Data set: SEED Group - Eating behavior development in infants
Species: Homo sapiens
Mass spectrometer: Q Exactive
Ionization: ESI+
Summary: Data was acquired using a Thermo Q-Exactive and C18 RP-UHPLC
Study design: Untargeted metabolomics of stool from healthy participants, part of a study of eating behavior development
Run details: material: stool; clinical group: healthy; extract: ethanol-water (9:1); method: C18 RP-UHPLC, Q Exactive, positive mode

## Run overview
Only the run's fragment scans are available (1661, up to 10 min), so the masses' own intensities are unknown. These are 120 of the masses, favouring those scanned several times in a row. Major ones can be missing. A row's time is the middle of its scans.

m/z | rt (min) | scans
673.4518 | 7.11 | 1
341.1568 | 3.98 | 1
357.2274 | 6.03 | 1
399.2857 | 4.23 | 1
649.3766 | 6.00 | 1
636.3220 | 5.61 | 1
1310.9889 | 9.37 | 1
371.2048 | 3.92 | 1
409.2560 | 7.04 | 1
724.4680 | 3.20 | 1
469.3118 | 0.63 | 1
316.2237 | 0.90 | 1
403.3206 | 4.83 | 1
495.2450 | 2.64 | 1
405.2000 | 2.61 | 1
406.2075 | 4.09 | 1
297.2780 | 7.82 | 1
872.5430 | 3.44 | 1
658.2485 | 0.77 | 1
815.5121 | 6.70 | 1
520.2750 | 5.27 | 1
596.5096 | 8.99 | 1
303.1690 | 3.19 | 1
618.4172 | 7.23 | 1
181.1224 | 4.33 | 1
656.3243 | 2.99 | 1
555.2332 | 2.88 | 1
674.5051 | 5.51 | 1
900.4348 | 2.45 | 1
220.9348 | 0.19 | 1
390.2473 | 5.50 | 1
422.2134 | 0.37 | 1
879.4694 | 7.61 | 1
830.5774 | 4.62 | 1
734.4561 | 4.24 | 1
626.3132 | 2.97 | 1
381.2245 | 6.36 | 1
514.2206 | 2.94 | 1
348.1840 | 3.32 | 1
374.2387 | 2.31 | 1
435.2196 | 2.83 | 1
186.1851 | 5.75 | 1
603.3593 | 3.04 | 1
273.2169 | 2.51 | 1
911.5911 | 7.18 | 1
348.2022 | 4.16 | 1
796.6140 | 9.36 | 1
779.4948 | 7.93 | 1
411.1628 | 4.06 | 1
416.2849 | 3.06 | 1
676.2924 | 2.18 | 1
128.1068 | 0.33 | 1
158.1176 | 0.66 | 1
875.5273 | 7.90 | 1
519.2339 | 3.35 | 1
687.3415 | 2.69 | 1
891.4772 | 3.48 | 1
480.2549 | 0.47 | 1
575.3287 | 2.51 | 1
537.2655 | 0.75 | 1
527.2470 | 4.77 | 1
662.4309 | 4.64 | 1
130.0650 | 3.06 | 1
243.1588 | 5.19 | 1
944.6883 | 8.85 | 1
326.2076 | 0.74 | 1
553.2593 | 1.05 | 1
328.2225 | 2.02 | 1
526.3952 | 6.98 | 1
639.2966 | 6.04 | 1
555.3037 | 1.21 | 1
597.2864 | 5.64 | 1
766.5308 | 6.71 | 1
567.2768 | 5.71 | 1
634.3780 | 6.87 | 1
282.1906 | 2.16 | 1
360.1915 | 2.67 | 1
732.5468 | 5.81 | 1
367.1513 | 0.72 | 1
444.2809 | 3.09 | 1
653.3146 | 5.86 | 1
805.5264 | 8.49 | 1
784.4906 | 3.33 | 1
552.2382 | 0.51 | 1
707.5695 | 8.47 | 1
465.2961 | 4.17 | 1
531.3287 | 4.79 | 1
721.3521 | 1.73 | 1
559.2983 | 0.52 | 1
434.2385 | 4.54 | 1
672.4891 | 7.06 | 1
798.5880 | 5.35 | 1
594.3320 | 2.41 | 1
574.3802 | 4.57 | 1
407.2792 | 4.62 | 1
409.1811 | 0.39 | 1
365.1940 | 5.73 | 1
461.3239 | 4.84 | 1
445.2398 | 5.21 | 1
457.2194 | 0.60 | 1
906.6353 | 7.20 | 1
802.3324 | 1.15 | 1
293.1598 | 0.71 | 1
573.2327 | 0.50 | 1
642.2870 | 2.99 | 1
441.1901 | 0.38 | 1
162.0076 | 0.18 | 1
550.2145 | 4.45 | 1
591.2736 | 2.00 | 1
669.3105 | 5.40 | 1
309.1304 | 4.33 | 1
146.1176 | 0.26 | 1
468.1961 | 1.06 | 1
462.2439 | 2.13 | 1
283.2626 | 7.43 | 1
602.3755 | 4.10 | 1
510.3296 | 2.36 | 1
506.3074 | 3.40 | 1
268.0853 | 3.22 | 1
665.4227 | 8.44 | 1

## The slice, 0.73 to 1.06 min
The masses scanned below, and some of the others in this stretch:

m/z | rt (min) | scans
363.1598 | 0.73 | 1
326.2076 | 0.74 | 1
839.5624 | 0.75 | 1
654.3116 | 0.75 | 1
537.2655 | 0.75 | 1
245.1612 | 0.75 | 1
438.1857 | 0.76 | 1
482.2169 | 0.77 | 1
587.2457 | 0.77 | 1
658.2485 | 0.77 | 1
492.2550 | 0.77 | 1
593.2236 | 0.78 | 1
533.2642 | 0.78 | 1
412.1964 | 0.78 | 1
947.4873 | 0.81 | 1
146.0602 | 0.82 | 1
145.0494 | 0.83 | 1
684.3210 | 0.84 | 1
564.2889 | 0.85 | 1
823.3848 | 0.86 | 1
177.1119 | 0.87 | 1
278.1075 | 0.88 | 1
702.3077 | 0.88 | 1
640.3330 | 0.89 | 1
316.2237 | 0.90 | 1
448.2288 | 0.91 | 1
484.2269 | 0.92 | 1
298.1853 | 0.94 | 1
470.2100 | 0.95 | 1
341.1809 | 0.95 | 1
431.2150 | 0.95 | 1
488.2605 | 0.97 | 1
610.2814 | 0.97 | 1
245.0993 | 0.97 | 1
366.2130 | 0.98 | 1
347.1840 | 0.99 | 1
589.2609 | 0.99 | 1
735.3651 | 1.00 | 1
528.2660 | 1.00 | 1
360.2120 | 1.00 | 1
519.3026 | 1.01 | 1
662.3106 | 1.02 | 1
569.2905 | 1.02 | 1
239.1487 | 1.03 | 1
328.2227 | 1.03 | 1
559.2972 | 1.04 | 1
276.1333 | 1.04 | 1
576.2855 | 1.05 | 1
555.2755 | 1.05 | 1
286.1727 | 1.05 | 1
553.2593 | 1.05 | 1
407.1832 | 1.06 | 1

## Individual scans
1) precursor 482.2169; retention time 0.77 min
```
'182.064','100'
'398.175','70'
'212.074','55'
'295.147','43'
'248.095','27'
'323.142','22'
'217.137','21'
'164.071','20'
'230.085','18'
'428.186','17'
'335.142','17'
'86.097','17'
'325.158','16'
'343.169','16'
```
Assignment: Mass differences fit 3 H2O to 428.186. Small ions: 86.097 C5H12N+. Ranked ion formulas (unconfirmed): C19H36N3O9S+, score 0.08. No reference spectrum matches.

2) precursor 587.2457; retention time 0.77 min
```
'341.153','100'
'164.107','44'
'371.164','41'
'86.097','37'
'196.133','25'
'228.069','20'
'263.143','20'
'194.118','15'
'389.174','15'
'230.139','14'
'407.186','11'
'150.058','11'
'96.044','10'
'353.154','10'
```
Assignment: Mass differences fit C12H20O10 to 263.143. Small ions: 164.107 C10H14NO+, 86.097 C5H12N+. No confident formula. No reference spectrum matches.

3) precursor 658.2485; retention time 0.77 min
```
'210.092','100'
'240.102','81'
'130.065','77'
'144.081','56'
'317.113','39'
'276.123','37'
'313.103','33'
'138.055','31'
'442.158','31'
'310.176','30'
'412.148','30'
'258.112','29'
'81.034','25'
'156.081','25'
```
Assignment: Small ions: 156.081 C11H10N+, 144.081 C10H10N+, 138.055 C7H8NO2+, 130.065 C9H8N+, 81.034 C5H5O+. No confident formula. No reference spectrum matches.

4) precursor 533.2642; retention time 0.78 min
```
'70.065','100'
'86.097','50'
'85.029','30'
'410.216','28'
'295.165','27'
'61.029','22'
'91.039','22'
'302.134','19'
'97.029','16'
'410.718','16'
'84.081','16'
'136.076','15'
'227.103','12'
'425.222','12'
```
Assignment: Small ions: 97.029 C5H5O2+, 91.039 C3H7O3+, 86.097 C5H12N+, 85.029 C4H5O2+, 84.081 C5H10N+, 70.065 C4H8N+, 61.029 C2H5O2+. No confident formula. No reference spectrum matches.

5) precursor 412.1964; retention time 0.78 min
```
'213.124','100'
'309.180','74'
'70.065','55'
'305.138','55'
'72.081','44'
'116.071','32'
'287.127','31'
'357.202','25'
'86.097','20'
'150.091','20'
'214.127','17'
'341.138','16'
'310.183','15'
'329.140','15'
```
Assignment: Small ions: 150.091 C9H12NO+, 116.071 C5H10NO2+, 86.097 C5H12N+, 72.081 C4H10N+, 70.065 C4H8N+. No confident formula. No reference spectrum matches.

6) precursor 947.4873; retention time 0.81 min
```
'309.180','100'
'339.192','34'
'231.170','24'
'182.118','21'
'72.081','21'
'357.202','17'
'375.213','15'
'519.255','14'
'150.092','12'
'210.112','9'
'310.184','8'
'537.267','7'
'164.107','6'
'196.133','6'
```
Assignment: Tentative composition C42H71N6O18+. Another ion of the same compound would help confirm this.
Annotated peaks: 72.081 C4H10N+; 150.092 C9H12NO+; 164.107 C10H14NO+; 182.118 C10H16NO2+; 196.133 C11H18NO2+; 210.112 C11H16NO3+; 231.170 C11H23N2O3+; 309.180 C16H25N2O4+

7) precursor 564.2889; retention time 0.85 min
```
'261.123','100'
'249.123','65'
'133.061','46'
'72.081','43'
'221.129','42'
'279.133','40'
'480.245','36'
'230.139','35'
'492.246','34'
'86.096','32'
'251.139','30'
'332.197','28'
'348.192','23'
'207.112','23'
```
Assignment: Small ions: 86.096 C5H12N+, 72.081 C4H10N+. No confident formula. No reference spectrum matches.

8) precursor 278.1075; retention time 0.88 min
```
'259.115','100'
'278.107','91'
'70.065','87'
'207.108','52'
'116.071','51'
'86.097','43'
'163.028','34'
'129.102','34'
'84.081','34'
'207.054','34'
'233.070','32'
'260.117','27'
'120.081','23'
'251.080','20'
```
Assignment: Small ions: 116.071 C5H10NO2+, 86.097 C5H12N+, 84.081 C5H10N+, 70.065 C4H8N+. No confident formula. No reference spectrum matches.

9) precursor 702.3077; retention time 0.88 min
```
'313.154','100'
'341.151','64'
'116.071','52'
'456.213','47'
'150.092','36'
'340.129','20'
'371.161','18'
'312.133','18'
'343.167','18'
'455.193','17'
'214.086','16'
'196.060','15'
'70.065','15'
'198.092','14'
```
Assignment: Small ions: 150.092 C9H12NO+, 116.071 C5H10NO2+, 70.065 C4H8N+. No confident formula. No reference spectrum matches.

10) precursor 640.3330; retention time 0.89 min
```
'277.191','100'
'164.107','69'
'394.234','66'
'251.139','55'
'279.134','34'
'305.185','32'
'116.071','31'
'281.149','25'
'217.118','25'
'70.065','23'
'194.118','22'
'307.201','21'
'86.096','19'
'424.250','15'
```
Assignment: Small ions: 116.071 C5H10NO2+, 86.096 C5H12N+, 70.065 C4H8N+. No confident formula. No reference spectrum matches.

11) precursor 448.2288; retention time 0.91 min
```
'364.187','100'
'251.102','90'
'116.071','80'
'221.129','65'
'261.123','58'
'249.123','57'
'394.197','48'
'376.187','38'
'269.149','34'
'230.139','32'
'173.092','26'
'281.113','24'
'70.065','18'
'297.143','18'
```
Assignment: C19H34N3O9+; most likely C19H33N3O9 as [M+H]+. No structure assigned.
Ranked candidates for C19H33N3O9 [M+H]+: CC(C)CC(NCC(=O)C(O)C(O)C(O)CO)C(=O)NCC(=O)N1CCCC1C(=O)O (in silico) (18%); other (82%)
Annotated peaks: 70.065 C4H8N+; 116.071 C5H10NO2+; 173.092 C7H13N2O3+; 221.129 C12H17N2O2+; 230.139 C11H20NO4+; 269.149 C13H21N2O4+; 297.143 C14H21N2O5+; 364.187 C18H26N3O5+; 376.187 C19H26N3O5+; 394.197 C19H28N3O6+ (loss of 3 H2O)

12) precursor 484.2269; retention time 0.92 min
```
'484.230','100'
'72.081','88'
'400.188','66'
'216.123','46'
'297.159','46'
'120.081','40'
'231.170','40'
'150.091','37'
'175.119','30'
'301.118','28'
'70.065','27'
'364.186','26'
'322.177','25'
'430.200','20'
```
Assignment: Small ions: 120.081 C8H10N+, 72.081 C4H10N+, 70.065 C4H8N+. No confident formula. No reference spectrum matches.

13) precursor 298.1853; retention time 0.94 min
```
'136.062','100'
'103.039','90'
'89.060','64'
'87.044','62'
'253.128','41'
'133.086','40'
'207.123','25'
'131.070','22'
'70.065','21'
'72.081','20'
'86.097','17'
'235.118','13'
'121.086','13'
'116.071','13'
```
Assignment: Tentative composition C12H28NO7+. This scan alone may not settle the call.
Annotated peaks: 87.044 C4H7O2+; 89.060 C4H9O2+; 103.039 C4H7O3+; 121.086 C5H13O3+; 131.070 C6H11O3+; 207.123 C9H19O5+ (loss of C3H9NO2); 235.118 C10H19O6+; 253.128 C10H21O7+ (loss of C2H7N)

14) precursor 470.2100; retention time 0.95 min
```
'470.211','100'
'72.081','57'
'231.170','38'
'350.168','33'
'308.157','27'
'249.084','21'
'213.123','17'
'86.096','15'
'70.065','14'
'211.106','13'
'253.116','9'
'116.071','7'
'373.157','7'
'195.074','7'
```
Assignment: Comes out with scan 11, and together they fit one molecule, C19H33N3O9, as [M+H]+ there and [M+Na]+ here. So this ion is probably C19H33N3NaO9+.
Annotated peaks: 70.065 C4H8N+; 72.081 C4H10N+; 86.096 C5H12N+; 116.071 C5H10NO2+; 195.074 C7H12N2NaO3+; 211.106 C8H16N2NaO3+; 213.123 C10H17N2O3+; 231.170 C11H23N2O3+; 249.084 C10H14N2NaO4+; 253.116 C10H18N2NaO4+; 308.157 C13H23N3NaO4+; 350.168 C15H25N3NaO5+; 373.157 C14H26N2NaO8+ (loss of C5H7NO); 470.211 precursor

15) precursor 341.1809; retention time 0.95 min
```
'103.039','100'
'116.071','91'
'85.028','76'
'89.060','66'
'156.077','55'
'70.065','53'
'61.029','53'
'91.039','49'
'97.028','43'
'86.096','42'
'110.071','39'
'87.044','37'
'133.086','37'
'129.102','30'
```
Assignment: Small ions: 116.071 C5H10NO2+, 110.071 C5H8N3+, 103.039 C4H7O3+, 91.039 C3H7O3+, 89.060 C4H9O2+, 87.044 C4H7O2+, 86.096 C5H12N+, 85.028 C4H5O2+, 70.065 C4H8N+, 61.029 C2H5O2+. Ranked ion formulas (unconfirmed): C15H25N4O5+, score 0.14. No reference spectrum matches.

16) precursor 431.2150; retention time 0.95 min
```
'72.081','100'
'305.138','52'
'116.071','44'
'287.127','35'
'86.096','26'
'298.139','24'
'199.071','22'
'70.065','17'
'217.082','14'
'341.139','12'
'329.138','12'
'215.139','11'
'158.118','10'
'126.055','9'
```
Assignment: C18H31N4O8+; most likely C18H30N4O8 as [M+H]+. No structure assigned.
Annotated peaks: 70.065 C4H8N+; 72.081 C4H10N+; 86.096 C5H12N+; 116.071 C5H10NO2+; 126.055 C6H8NO2+; 158.118 C8H16NO2+; 199.071 C8H11N2O4+; 215.139 C10H19N2O3+; 217.082 C8H13N2O5+; 298.139 C13H20N3O5+; 329.138 C17H19N3O4+•; 341.139 C18H19N3O4+•

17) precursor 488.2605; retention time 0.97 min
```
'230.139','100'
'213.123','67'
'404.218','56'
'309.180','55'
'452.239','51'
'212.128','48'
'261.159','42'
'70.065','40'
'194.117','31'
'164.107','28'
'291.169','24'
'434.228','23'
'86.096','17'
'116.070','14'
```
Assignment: C22H38N3O9+; most likely C22H37N3O9 as [M+H]+. No structure assigned.
Ranked candidates for C22H37N3O9 [M+H]+: CC(C)CC(NCC(=O)C(O)C(O)C(O)CO)C(=O)N1CCCC1C(=O)N1CCCC1C(=O)O (in silico) (9%); CCC(C)C(NCC(=O)C(O)C(O)C(O)CO)C(=O)N1CCCC1C(=O)N1CCCC1C(=O)O (in silico) (5%); other (86%)
Annotated peaks: 70.065 C4H8N+; 86.096 C5H12N+; 116.070 C5H10NO2+; 164.107 C10H14NO+; 194.117 C11H16NO2+; 212.128 C11H18NO3+; 213.123 C10H17N2O3+; 230.139 C11H20NO4+; 261.159 C15H21N2O2+; 291.169 C16H23N2O3+; 309.180 C16H25N2O4+; 404.218 C21H30N3O5+; 434.228 C22H32N3O6+ (loss of 3 H2O); 452.239 C22H34N3O7+ (loss of 2 H2O)

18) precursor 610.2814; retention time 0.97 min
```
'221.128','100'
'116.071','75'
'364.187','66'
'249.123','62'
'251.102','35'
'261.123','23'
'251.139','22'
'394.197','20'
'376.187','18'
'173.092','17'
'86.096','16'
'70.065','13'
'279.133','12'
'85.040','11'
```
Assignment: Small ions: 173.092 C7H13N2O3+, 116.071 C5H10NO2+, 86.096 C5H12N+, 85.040 C3H5N2O+, 70.065 C4H8N+. No confident formula. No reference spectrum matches.

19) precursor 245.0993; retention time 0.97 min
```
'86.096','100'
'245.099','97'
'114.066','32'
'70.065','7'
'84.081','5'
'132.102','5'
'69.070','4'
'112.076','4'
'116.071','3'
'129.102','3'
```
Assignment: Small ions: 114.066 C4H8N3O+, 86.096 C5H12N+, 70.065 C4H8N+. Ranked ion formulas (unconfirmed): C7H13N6O4+, score 0.14. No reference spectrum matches.

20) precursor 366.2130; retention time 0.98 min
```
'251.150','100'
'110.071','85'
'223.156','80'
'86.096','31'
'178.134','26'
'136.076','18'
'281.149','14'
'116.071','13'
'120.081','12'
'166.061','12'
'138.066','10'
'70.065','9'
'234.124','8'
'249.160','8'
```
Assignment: C17H28N5O4+; most likely C17H27N5O4 as [M+H]+. No structure assigned. Likely class: Carboxylic acids and derivatives.
Ranked candidates for C17H27N5O4 [M+H]+: CCC(C)C(NC(=O)C(N)Cc1cnc[nH]1)C(=O)N1CCCC1C(=O)O (17%); CC(C)CC(NC(=O)C(N)Cc1cnc[nH]1)C(=O)N1CCCC1C(=O)O (16%); other (67%)
Annotated peaks: 70.065 C4H8N+; 86.096 C5H12N+; 110.071 C5H8N3+; 116.071 C5H10NO2+; 120.081 C8H10N+; 136.076 C8H10NO+; 138.066 C6H8N3O+; 166.061 C7H8N3O2+; 178.134 C10H16N3+; 223.156 C11H19N4O+; 234.124 C12H16N3O2+; 249.160 C14H21N2O2+; 251.150 C12H19N4O2+; 281.149 C14H21N2O4+ (loss of C3H7N3)

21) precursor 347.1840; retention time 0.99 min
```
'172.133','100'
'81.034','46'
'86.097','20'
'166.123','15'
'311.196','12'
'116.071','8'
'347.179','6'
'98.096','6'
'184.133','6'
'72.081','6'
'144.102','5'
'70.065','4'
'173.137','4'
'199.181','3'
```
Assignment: Small ions: 116.071 C5H10NO2+, 98.096 C6H12N+, 86.097 C5H12N+, 81.034 C5H5O+, 72.081 C4H10N+. No confident formula. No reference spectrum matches.

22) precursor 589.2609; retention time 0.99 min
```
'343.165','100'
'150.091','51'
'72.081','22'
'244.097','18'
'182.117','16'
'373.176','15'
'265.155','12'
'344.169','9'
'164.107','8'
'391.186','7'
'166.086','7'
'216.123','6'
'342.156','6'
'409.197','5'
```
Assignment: Tentative composition C26H41N2O13+.
Annotated peaks: 72.081 C4H10N+; 150.091 C9H12NO+; 164.107 C10H14NO+; 166.086 C9H12NO2+; 182.117 C10H16NO2+; 216.123 C10H18NO4+; 244.097 C14H14NO3+; 265.155 C14H21N2O3+; 342.156 C16H24NO7+; 391.186 C20H27N2O6+; 409.197 C20H29N2O7+

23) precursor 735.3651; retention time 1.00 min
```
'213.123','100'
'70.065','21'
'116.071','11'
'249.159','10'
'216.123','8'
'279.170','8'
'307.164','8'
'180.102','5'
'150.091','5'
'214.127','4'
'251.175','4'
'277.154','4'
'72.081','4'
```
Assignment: Small ions: 116.071 C5H10NO2+, 70.065 C4H8N+. No confident formula. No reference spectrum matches.

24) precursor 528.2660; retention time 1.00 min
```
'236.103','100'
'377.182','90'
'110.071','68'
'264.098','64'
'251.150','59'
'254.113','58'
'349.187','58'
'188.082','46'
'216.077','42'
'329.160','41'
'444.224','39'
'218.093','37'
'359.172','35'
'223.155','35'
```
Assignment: C23H38N5O9+; most likely C23H37N5O9 as [M+H]+. No structure assigned. Likely class: Carboxylic acids and derivatives.
Ranked candidates for C23H37N5O9 [M+H]+: CC(C)CC(NC(=O)C(Cc1cnc[nH]1)NCC(=O)C(O)C(O)C(O)CO)C(=O)N1CCCC1C(=O)O (in silico) (15%); CCC(C)C(NC(=O)C(Cc1cnc[nH]1)NCC(=O)C(O)C(O)C(O)CO)C(=O)N1CCCC1C(=O)O (in silico) (5%); other (80%)
Annotated peaks: 110.071 C5H8N3+; 188.082 C10H10N3O+; 216.077 C11H10N3O2+; 218.093 C11H12N3O2+; 223.155 C11H19N4O+; 236.103 C11H14N3O3+; 254.113 C11H16N3O4+; 264.098 C12H14N3O4+; 329.160 C16H25O7+; 359.172 C17H27O8+

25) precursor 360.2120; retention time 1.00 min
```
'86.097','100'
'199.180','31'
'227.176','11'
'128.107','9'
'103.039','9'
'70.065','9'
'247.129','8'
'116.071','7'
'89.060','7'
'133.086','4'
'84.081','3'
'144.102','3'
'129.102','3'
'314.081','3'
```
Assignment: C16H30N3O6+; most likely C16H29N3O6 as [M+H]+. No structure assigned.
Ranked candidates for C16H29N3O6 [M+H]+: Ile-Ile-Asp, CCC(C)C(N)C(=O)NC(C(=O)NC(CC(=O)O)C(=O)O)C(C)CC (11%); Ile-Leu-Asp, CCC(C)C(N)C(=O)NC(CC(C)C)C(=O)NC(CC(=O)O)C(=O)O (9%); Leu-Ile-Asp, CCC(C)C(NC(=O)C(N)CC(C)C)C(=O)NC(CC(=O)O)C(=O)O (8%); Leu-Leu-Asp, CC(C)CC(N)C(=O)NC(CC(C)C)C(=O)NC(CC(=O)O)C(=O)O (6%); other (66%)
Annotated peaks: 70.065 C4H8N+; 86.097 C5H12N+; 89.060 C4H9O2+; 103.039 C4H7O3+; 116.071 C5H10NO2+; 128.107 C7H14NO+; 199.180 C11H23N2O+; 227.176 C12H23N2O2+; 247.129 C10H19N2O5+

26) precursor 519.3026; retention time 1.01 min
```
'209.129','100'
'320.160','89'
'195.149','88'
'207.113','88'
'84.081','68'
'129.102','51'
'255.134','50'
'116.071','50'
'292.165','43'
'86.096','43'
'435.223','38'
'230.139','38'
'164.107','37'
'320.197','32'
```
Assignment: C23H43N4O9+; most likely C23H42N4O9 as [M+H]+. No structure assigned. This scan alone may not settle the call.
Annotated peaks: 84.081 C5H10N+; 86.096 C5H12N+; 116.071 C5H10NO2+; 129.102 C6H13N2O+; 164.107 C10H14NO+; 195.149 C11H19N2O+; 207.113 C11H15N2O2+; 209.129 C11H17N2O2+; 230.139 C11H20NO4+; 255.134 C12H19N2O4+; 292.165 C17H24O4+•; 320.197 C19H28O4+•; 435.223 C21H31N4O6+

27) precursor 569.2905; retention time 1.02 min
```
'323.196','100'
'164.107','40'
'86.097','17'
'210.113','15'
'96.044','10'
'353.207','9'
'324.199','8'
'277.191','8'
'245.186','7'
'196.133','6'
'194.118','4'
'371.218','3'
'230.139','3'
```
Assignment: Tentative composition C25H41N6O9+. Another ion of the same compound would help confirm this.
Annotated peaks: 86.097 C5H12N+; 96.044 C5H6NO+; 164.107 C10H14NO+; 196.133 C11H18NO2+; 210.113 C11H16NO3+; 245.186 C12H25N2O3+; 277.191 C16H25N2O2+; 323.196 C17H27N2O4+; 353.207 C18H29N2O5+

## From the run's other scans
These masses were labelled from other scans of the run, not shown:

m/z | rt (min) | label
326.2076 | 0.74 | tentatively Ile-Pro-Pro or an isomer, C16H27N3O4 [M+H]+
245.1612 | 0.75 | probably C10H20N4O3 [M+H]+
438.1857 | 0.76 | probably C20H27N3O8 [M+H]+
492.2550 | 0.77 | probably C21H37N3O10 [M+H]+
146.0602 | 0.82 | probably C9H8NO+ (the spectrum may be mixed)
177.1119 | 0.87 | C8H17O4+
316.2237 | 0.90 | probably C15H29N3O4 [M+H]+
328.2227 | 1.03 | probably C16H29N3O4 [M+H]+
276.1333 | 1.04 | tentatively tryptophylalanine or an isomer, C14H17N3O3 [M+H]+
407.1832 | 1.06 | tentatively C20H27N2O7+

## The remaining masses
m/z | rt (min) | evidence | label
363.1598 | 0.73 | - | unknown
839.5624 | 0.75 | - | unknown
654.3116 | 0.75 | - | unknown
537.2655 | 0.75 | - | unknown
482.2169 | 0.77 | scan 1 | unknown
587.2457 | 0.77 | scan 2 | unknown
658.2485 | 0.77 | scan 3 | unknown
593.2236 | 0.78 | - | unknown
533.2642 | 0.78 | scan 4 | unknown
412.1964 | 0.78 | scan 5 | unknown
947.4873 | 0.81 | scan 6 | tentatively C42H71N6O18+
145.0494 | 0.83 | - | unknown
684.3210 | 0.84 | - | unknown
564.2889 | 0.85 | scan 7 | unknown
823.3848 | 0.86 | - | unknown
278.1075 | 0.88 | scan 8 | unknown
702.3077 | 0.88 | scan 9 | unknown
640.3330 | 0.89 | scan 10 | unknown
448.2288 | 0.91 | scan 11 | probably C19H33N3O9 [M+H]+
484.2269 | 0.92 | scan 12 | unknown
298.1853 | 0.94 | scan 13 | tentatively C12H28NO7+
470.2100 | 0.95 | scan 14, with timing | probably [M+Na]+ of the molecule that gives 448.2288 (C19H33N3O9)
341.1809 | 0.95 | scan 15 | unknown
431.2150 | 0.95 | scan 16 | probably C18H30N4O8 [M+H]+
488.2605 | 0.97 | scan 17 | probably C22H37N3O9 [M+H]+
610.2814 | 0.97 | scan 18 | unknown
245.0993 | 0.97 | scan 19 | unknown
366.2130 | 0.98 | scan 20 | probably C17H27N5O4 [M+H]+
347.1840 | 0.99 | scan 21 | unknown
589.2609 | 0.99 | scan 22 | tentatively C26H41N2O13+
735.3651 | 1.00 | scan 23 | unknown
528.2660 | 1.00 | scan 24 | probably C23H37N5O9 [M+H]+
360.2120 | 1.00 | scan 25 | probably C16H29N3O6 [M+H]+
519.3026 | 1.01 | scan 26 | probably C23H42N4O9 [M+H]+
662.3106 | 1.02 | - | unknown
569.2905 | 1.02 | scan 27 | tentatively C25H41N6O9+
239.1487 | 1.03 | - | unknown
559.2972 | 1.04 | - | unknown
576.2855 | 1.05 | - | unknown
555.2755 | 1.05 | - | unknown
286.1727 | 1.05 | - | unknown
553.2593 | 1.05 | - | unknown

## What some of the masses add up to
- At 0.91 min, 2 masses probably come from one molecule, C19H33N3O9: 448.2288 [M+H]+ and 470.2100 [M+Na]+.